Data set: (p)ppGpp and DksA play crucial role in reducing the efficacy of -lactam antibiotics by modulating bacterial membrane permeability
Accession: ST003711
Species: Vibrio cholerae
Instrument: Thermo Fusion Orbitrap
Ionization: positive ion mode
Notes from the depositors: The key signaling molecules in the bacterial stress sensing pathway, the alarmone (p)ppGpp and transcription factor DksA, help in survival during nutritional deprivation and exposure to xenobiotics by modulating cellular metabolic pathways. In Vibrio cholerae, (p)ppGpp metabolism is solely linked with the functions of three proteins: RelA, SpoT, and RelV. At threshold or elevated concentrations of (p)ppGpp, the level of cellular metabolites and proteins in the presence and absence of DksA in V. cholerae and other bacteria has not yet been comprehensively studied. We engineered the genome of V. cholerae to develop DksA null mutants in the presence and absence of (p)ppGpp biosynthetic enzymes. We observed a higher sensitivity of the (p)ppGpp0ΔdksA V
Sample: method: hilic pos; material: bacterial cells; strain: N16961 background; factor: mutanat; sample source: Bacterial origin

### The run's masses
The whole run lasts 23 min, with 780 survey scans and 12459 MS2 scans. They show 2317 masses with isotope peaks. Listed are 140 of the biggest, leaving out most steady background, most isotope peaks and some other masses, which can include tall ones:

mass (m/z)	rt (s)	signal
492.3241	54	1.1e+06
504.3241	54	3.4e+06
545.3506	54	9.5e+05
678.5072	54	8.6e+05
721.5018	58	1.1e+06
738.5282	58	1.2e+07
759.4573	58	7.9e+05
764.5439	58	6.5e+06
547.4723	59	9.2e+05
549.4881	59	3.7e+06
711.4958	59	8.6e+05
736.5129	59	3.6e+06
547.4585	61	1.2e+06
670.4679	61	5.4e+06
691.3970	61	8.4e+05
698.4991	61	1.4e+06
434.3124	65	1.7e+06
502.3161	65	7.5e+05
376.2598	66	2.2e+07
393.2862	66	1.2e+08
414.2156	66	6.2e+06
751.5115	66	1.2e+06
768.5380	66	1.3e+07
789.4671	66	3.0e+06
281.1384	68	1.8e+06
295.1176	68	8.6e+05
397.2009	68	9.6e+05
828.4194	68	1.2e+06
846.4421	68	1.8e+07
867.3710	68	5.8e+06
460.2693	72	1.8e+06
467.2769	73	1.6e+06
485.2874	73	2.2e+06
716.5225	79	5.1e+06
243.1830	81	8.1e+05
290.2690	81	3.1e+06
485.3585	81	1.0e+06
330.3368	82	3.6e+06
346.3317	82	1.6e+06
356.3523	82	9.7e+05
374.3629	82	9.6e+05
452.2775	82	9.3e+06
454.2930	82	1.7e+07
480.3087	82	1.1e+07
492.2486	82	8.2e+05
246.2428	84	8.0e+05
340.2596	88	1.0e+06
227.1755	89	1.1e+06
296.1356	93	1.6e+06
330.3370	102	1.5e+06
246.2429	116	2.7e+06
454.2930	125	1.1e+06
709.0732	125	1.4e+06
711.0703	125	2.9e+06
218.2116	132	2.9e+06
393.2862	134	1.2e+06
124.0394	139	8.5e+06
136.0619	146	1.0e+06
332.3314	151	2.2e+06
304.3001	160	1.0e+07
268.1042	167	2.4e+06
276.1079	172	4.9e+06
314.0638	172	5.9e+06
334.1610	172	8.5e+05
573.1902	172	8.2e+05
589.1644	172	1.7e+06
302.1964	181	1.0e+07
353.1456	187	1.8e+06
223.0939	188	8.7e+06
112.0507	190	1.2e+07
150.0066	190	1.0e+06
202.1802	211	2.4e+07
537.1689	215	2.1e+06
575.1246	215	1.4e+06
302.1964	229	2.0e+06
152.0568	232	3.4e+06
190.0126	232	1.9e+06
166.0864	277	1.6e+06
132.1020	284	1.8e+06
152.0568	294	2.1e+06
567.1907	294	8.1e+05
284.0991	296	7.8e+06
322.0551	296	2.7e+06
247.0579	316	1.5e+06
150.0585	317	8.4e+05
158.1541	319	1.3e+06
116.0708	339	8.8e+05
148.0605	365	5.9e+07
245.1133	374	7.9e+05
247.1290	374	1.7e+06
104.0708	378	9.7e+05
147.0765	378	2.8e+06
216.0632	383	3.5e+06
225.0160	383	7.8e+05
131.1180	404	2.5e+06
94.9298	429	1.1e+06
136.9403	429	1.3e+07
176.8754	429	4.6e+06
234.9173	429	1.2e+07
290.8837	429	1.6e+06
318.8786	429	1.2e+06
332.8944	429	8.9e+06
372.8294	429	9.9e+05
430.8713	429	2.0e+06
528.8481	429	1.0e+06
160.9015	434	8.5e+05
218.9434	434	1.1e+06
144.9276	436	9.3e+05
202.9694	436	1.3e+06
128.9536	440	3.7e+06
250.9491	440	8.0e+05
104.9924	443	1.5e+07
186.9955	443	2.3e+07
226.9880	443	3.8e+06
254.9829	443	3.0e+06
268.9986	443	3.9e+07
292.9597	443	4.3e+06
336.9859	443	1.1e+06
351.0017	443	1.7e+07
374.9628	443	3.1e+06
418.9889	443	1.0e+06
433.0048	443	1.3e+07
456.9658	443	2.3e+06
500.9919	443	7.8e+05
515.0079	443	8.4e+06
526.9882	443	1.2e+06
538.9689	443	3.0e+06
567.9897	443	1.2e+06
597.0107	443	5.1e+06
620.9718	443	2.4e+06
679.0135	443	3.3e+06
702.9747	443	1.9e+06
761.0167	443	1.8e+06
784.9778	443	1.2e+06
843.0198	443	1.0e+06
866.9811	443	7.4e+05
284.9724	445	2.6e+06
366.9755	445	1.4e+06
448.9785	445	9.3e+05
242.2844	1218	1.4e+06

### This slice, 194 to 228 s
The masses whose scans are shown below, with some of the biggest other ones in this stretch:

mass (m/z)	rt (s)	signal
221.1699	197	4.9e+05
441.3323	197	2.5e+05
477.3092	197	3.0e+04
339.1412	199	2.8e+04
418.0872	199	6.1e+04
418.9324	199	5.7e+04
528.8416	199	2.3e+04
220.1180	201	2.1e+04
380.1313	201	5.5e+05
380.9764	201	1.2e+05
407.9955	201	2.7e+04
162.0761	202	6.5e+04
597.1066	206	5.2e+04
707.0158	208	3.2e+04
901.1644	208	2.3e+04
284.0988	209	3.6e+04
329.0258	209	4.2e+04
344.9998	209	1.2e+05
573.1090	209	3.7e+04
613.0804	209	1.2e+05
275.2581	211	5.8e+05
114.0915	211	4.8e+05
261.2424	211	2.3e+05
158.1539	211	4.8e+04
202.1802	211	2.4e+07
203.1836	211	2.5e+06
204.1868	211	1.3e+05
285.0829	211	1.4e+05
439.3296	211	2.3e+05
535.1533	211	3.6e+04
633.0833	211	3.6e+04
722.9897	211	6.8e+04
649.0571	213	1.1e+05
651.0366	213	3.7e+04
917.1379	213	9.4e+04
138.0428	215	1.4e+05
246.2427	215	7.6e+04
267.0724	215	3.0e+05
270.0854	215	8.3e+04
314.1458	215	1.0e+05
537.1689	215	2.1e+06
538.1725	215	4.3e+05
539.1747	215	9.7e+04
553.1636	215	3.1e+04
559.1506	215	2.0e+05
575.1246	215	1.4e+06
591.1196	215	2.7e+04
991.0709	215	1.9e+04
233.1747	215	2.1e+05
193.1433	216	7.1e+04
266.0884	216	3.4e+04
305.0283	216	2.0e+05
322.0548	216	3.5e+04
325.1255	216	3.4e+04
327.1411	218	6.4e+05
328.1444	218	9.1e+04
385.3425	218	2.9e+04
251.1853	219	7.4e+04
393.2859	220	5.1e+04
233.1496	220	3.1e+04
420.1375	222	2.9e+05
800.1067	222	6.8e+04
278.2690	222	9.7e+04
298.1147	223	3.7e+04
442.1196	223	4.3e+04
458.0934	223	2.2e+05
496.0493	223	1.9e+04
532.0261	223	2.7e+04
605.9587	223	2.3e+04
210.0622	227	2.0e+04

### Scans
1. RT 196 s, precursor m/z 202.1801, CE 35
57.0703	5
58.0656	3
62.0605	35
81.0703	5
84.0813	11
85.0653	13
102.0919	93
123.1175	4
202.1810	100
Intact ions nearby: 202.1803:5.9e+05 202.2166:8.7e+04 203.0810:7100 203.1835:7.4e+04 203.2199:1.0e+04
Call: C11H23NO2, seen as [M+H]+. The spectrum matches 4-Hydroxy-1-(2-hydroxyethyl)-2,2,6,6-tetramethylpiperidine, CC1(C)CC(O)CC(C)(C)N1CCO (MSI level 2).
Peaks:
- 57.0703 = C4H9+ (loss of C7H15NO2)
- 58.0656 = C3H8N+ (loss of C8H16O2)
- 62.0605 = C2H8NO+ (loss of C9H16O)
- 81.0703 = C6H9+
- 84.0813 = C5H10N+ tetrahydropyridinium (piperidine type)
- 85.0653 = C5H9O+ (loss of C6H15NO)
- 102.0919 = C5H12NO+ (loss of C6H12O)
- 123.1175 = C9H15+
- 202.1810 = precursor

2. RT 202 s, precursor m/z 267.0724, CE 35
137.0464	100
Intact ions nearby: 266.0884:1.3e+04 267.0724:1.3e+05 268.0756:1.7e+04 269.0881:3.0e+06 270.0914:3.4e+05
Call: Likely formula C10H10N4O5 ([M+H]+, ion C10H11N4O5+). (p = 0.97).
Chance of each structure for C10H10N4O5 [M+H]+:
- O=CC(CO)OC(C=O)n1cnc2c(=O)[nH]cnc21: 0.15
- other: 0.85
Peaks:
- 137.0464 = C5H5N4O+ (loss of C5H6O4)

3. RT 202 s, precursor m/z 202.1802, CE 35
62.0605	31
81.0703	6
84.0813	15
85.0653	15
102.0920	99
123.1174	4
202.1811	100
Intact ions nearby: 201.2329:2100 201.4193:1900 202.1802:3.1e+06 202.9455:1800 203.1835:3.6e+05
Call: Neutral formula C11H23NO2 ([M+H]+); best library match 4-Hydroxy-1-(2-hydroxyethyl)-2,2,6,6-tetramethylpiperidine, SMILES CC1(C)CC(O)CC(C)(C)N1CCO. Isomers are not excluded.
Peaks:
- 62.0605 = C2H8NO+ (loss of C9H16O)
- 81.0703 = C6H9+
- 84.0813 = C5H10N+ tetrahydropyridinium (piperidine type)
- 85.0653 = C5H9O+ (loss of C6H15NO)
- 102.0920 = C5H12NO+ (loss of C6H12O)
- 123.1174 = C9H15+
- 202.1811 = precursor

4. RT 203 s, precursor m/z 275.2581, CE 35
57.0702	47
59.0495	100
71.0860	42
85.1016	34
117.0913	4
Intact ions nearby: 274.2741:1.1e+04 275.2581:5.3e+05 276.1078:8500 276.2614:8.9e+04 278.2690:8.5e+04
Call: Likely formula C16H34O3 ([M+H]+, ion C16H35O3+). (p = 0.99).
Chance of each structure for C16H34O3 [M+H]+:
- 1-(1-decoxypropan-2-yloxy)propan-2-ol, CCCCCCCCCCOCC(C)OCC(C)O: 0.11
- CC(C)CCCC(C)CCOCC(C)OCC(C)O (in silico): 0.08
- other: 0.81
Peaks:
- 57.0702 = C4H9+
- 59.0495 = C3H7O+
- 71.0860 = C5H11+
- 85.1016 = C6H13+ (loss of C10H22O3)
- 117.0913 = C6H13O2+ (loss of C10H22O)

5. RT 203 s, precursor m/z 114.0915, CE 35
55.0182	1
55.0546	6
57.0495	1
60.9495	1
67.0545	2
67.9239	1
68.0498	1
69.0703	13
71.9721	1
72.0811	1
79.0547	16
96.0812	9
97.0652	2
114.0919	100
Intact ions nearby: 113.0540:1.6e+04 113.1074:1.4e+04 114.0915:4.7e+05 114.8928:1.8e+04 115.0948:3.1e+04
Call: Ion formula C6H12NO+; adduct and structure open. (p = 1.00).
Peaks:
- 55.0182 = C3H3O+ (loss of C3H9N)
- 55.0546 = C4H7+ (loss of C2H5NO)
- 67.0545 = C5H7+ (loss of CH5NO)
- 68.0498 = C4H6N+ (loss of C2H6O)
- 69.0703 = C5H9+ (loss of CH3NO)
- 72.0811 = C4H10N+ (loss of C2H2O)
- 79.0547 = C6H7+ (loss of H2O + NH3)
- 96.0812 = C6H10N+ (loss of H2O)
- 97.0652 = C6H9O+ (loss of NH3)
- 114.0919 = precursor

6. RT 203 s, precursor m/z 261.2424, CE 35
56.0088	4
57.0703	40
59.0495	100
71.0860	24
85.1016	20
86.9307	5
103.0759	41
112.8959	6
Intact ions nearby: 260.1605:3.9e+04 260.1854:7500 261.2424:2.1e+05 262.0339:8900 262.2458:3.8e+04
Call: Likely formula C15H32O3 ([M+H]+, ion C15H33O3+). (p = 0.97).
Chance of each structure for C15H32O3 [M+H]+:
- 1-[2-(2-methoxyethoxy)ethoxy]decane, CCCCCCCCCCOCCOCCOC: 0.45
- other: 0.55
Peaks:
- 57.0703 = C4H9+
- 59.0495 = C3H7O+
- 71.0860 = C5H11+ (loss of C10H22O3)
- 85.1016 = C6H13+ (loss of C9H20O3)
- 103.0759 = C5H11O2+ (loss of C10H22O)

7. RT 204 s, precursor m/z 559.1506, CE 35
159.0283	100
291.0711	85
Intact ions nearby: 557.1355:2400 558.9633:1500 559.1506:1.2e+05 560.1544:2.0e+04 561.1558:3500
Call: Ion formula C20H24N8NaO10+; adduct and structure open. This ion alone may not settle the call. (p = 0.96).
Peaks:
- 159.0283 = C5H4N4NaO+

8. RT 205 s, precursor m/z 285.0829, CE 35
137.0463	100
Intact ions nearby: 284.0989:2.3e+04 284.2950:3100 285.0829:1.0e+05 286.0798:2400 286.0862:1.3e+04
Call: Ion formula C10H13N4O6+; adduct and structure open. (p = 0.92).
Peaks:
- 137.0463 = C5H5N4O+ (loss of C5H8O5)

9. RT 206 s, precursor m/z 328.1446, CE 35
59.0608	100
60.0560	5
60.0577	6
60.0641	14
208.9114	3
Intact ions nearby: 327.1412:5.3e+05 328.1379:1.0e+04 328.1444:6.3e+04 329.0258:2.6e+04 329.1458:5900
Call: C21H18N3O+ fits the precursor's mass; [M+H]+ of C21H17N3O. Structure not assigned.
Peaks:
- 59.0608 = C2H7N2+

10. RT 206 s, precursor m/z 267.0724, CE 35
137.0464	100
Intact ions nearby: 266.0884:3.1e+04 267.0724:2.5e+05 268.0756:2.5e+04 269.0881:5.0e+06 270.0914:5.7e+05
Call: Likely formula C10H10N4O5 ([M+H]+, ion C10H11N4O5+). (p = 0.97).
Chance of each structure for C10H10N4O5 [M+H]+:
- O=CC(CO)OC(C=O)n1cnc2c(=O)[nH]cnc21: 0.15
- other: 0.85
Peaks:
- 137.0464 = C5H5N4O+ (loss of C5H6O4)

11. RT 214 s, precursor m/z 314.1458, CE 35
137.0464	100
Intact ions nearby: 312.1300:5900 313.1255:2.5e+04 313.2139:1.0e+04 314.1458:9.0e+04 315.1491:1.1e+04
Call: Tentative composition C12H20N5O5+. This scan alone may not settle the call. (p = 0.87).
Peaks:
- 137.0464 = C5H5N4O+ (loss of C7H15NO4)

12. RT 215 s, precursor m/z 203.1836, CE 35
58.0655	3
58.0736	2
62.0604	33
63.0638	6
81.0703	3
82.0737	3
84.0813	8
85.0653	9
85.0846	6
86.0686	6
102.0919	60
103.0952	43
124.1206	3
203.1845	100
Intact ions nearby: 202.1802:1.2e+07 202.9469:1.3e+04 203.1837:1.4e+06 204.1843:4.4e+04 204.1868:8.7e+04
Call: Ion formula C11H24NO2+; adduct and structure open. (p = 0.98) Class: Piperidines. What was isolated is the M+1 isotope of that ion.

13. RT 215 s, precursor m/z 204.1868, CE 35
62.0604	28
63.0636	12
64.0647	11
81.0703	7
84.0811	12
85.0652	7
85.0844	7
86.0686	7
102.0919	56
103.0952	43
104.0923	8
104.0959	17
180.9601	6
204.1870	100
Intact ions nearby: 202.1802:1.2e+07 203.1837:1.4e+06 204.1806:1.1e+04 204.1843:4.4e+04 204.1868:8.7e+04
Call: Tentative composition C11H24NO2+. What was isolated is the M+2 isotope of that ion.

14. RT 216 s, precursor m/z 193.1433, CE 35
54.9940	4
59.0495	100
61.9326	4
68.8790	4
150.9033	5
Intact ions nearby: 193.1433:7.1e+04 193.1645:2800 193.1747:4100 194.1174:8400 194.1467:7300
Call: Tentative composition C9H21O4+. (p = 0.85).
Peaks:
- 59.0495 = C3H7O+ (loss of C6H14O3)

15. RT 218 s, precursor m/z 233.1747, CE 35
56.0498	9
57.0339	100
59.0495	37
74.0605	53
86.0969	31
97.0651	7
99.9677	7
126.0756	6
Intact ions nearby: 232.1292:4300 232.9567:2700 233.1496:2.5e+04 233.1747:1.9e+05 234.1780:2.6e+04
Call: No confident formula. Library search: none.

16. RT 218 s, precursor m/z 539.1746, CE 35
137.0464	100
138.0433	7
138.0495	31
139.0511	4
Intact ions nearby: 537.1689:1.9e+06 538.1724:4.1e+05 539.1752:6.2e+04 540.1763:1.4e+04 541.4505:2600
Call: Tentative composition C20H25N8O10+. What was isolated is the M+2 isotope of that ion. (p = 0.86)

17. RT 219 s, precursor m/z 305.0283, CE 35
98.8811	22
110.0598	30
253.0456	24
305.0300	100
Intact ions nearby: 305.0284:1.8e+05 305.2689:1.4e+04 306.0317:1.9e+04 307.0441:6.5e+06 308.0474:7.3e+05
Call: This mass peaks at the same time as that of scan 2, and the two masses fit one molecule, C10H10N4O5, as [M+H]+ there and [M+K]+ here. The ion is then C10H10KN4O5+.

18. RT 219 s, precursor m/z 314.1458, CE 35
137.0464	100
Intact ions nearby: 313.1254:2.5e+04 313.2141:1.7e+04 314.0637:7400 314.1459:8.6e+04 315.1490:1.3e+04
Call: Tentative composition C12H20N5O5+. This scan alone may not settle the call. (p = 0.72).
Peaks:
- 137.0464 = C5H5N4O+ (loss of C7H15NO4)

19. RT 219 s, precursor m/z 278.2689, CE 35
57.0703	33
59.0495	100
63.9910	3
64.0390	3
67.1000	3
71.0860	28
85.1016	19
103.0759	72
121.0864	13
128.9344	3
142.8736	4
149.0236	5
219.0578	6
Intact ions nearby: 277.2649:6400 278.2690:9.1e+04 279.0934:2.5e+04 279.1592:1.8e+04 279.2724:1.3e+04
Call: Tentatively 1-[2-(2-methoxyethoxy)ethoxy]decane, CCCCCCCCCCOCCOCCOC or a related isomer (C15H32O3, [M+NH4]+). (p = 0.52). Class: Organooxygen compounds.
Peaks:
- 57.0703 = C4H9+
- 59.0495 = C3H7O+
- 71.0860 = C5H11+
- 85.1016 = C6H13+
- 103.0759 = C5H11O2+
- 121.0864 = C5H13O3+ (loss of C10H23N)

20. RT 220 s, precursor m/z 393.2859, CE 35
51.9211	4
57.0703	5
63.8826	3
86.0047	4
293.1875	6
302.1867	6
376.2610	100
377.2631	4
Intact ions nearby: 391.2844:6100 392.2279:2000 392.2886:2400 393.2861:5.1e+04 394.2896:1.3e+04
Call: [M+NH4]+ of C21H33N3O3; best candidate, uncertain: CC(C)(C)C(=O)Nc1cc(NC(=O)C(C)(C)C)cc(NC(=O)C(C)(C)C)c1. (p = 0.64). Class: Benzene and substituted derivatives.
Chance of each structure for C21H33N3O3 [M+NH4]+:
- CC(C)(C)C(=O)Nc1cc(NC(=O)C(C)(C)C)cc(NC(=O)C(C)(C)C)c1: 0.64
- N-[3,5-bis(2-methylbutanoylamino)phenyl]-2-methylbutanamide, CCC(C)C(=O)Nc1cc(NC(=O)C(C)CC)cc(NC(=O)C(C)CC)c1: 0.05
- other: 0.31
Peaks:
- 57.0703 = C4H9+
- 293.1875 = C16H25N2O3+ (loss of C5H12N2)
- 376.2610 = C21H34N3O3+ (loss of NH3)

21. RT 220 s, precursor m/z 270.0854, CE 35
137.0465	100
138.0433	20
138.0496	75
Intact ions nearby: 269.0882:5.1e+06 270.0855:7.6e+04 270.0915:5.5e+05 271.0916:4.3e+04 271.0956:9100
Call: No confident formula. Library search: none. The spectrum may be mixed.

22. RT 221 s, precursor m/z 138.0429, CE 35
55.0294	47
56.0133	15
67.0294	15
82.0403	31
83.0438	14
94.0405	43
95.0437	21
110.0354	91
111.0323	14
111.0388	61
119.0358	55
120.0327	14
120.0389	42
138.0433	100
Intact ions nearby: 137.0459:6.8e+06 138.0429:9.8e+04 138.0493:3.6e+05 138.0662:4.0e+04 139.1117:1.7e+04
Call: No confident formula. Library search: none. The spectrum may be mixed.

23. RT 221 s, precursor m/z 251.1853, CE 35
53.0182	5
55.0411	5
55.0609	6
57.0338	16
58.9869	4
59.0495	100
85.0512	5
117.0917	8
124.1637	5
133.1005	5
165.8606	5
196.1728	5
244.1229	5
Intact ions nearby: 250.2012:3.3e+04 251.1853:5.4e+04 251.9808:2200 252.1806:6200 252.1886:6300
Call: [M+H]+ of C12H26O5; best candidate, uncertain: Tetrapropylene glycol, CC(O)COC(C)COC(C)COC(C)CO. This scan alone may not settle the call. (p = 0.59).
Chance of each structure for C12H26O5 [M+H]+:
- Tetrapropylene glycol, CC(O)COC(C)COC(C)COC(C)CO: 0.59
- CC(O)COC(C)COCC(C)OCC(C)O: 0.06
- other: 0.35
Peaks:
- 57.0338 = C3H5O+
- 59.0495 = C3H7O+ (loss of C9H20O4)
- 117.0917 = C6H13O2+ (loss of C6H14O3)

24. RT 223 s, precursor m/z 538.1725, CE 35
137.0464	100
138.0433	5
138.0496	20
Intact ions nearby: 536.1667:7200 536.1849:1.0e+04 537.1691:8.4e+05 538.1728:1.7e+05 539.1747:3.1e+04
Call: Ion formula C20H25N8O10+; adduct and structure open. What was isolated is the M+1 isotope of that ion. (p = 0.96)

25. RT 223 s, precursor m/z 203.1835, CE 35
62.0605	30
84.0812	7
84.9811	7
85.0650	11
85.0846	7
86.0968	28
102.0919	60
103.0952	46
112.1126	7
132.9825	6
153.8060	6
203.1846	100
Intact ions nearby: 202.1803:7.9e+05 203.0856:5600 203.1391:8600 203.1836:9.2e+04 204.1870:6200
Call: Ion formula C11H24NO2+; adduct and structure open. (p = 0.98) Class: Piperidines. What was isolated is the M+1 isotope of that ion.

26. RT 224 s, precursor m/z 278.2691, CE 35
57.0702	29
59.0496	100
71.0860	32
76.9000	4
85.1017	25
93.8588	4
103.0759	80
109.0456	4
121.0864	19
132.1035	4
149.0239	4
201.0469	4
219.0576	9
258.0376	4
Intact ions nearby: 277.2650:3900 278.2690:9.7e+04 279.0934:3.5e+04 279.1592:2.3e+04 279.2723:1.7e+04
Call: Tentatively 1-[2-(2-methoxyethoxy)ethoxy]decane, CCCCCCCCCCOCCOCCOC or a related isomer (C15H32O3, [M+NH4]+). (p = 0.52). Class: Organooxygen compounds.
Peaks:
- 57.0702 = C4H9+
- 59.0496 = C3H7O+
- 71.0860 = C5H11+
- 85.1017 = C6H13+
- 103.0759 = C5H11O2+
- 121.0864 = C5H13O3+ (loss of C10H23N)

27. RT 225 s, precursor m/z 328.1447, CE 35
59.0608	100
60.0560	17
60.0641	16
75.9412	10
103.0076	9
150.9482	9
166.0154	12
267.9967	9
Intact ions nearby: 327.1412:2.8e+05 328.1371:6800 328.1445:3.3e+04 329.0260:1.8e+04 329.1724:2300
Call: Tentative formulas, best first: C21H18N3O+, score 0.14. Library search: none.

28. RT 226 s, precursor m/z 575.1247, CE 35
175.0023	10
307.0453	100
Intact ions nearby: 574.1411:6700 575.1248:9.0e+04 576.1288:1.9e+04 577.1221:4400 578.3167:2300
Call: This mass peaks at the same time as that of scan 7, and together they fit one molecule, C20H24N8O10, as [M+Na]+ there and [M+K]+ here. So this ion is probably C20H24KN8O10+.
Peaks:
- 175.0023 = C5H4KN4O+

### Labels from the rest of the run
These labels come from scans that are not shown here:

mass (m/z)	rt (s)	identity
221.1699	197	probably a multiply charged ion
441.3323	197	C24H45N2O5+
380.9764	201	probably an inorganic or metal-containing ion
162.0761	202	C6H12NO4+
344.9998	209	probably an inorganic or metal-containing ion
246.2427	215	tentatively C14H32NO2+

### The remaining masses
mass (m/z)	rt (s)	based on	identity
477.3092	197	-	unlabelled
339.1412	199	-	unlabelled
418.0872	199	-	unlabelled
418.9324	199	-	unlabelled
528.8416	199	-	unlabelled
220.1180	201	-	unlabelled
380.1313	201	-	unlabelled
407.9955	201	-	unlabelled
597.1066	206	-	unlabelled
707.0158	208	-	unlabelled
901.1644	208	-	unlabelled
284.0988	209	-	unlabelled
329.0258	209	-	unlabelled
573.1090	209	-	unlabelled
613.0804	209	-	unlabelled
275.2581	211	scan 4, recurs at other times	probably C16H34O3 [M+H]+ (perhaps background, or a peak's tail)
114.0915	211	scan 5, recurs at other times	C6H12NO+ (perhaps background, or a peak's tail)
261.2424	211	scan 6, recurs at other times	probably C15H32O3 [M+H]+ (perhaps background, or a peak's tail)
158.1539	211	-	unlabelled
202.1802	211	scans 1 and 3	putatively 4-Hydroxy-1-(2-hydroxyethyl)-2,2,6,6-tetramethylpiperidine, C11H23NO2 [M+H]+, usually a lab contaminant
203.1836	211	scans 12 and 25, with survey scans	probably an isotope peak of 202.1802
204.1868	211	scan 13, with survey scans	probably an isotope peak of 202.1802
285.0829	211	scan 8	C10H13N4O6+
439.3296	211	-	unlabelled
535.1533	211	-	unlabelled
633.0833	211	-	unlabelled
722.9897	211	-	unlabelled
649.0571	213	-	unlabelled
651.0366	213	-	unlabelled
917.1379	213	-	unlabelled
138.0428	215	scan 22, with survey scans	probably an isotope peak of 137.0459
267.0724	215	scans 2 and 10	probably C10H10N4O5 [M+H]+
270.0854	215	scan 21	unlabelled
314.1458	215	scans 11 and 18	tentatively C12H20N5O5+
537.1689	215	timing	probably [M+H]+ of the molecule that gives 575.1246 (C20H24N8O10)
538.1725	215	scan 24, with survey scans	probably an isotope peak of 537.1689
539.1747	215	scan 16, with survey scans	probably an isotope peak of 537.1689
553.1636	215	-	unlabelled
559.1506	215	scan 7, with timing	probably [M+Na]+ of the molecule that gives 575.1246 (C20H24N8O10)
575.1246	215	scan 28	probably C20H24KN8O10+, which with 537.1689 and 559.1506 fits [M+K]+ of C20H24N8O10
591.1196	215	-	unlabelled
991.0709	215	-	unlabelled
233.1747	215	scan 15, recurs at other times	unlabelled (perhaps background, or a peak's tail)
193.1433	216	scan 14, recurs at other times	tentatively C9H21O4+ (perhaps background, or a peak's tail)
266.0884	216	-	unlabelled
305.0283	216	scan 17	probably C10H10KN4O5+
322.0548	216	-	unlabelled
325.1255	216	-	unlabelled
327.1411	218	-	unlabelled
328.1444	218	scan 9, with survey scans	probably an isotope peak of 327.1411, and not the ion that its scan alone suggests
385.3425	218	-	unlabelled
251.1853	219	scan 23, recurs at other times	tentatively Tetrapropylene glycol, C12H26O5 [M+H]+, usually a lab contaminant (perhaps background, or a peak's tail)
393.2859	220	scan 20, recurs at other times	tentatively CC(C)(C)C(=O)Nc1cc(NC(=O)C(C)(C)C)cc(NC(=O)C(C)(C)C)c1, C21H33N3O3 [M+NH4]+, usually a lab contaminant (perhaps background, or a peak's tail)
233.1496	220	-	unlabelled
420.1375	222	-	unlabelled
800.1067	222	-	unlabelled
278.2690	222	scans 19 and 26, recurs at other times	tentatively 1-[2-(2-methoxyethoxy)ethoxy]decane or an isomer, C15H32O3 [M+NH4]+, usually a lab contaminant (perhaps background, or a peak's tail)
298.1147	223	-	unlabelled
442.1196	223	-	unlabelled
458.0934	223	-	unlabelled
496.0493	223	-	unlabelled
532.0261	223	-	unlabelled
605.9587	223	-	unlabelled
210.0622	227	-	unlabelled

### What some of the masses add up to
- At 215 s, 3 masses probably come from one molecule, C20H24N8O10: 575.1246 [M+K]+, 537.1689 [M+H]+ and 559.1506 [M+Na]+.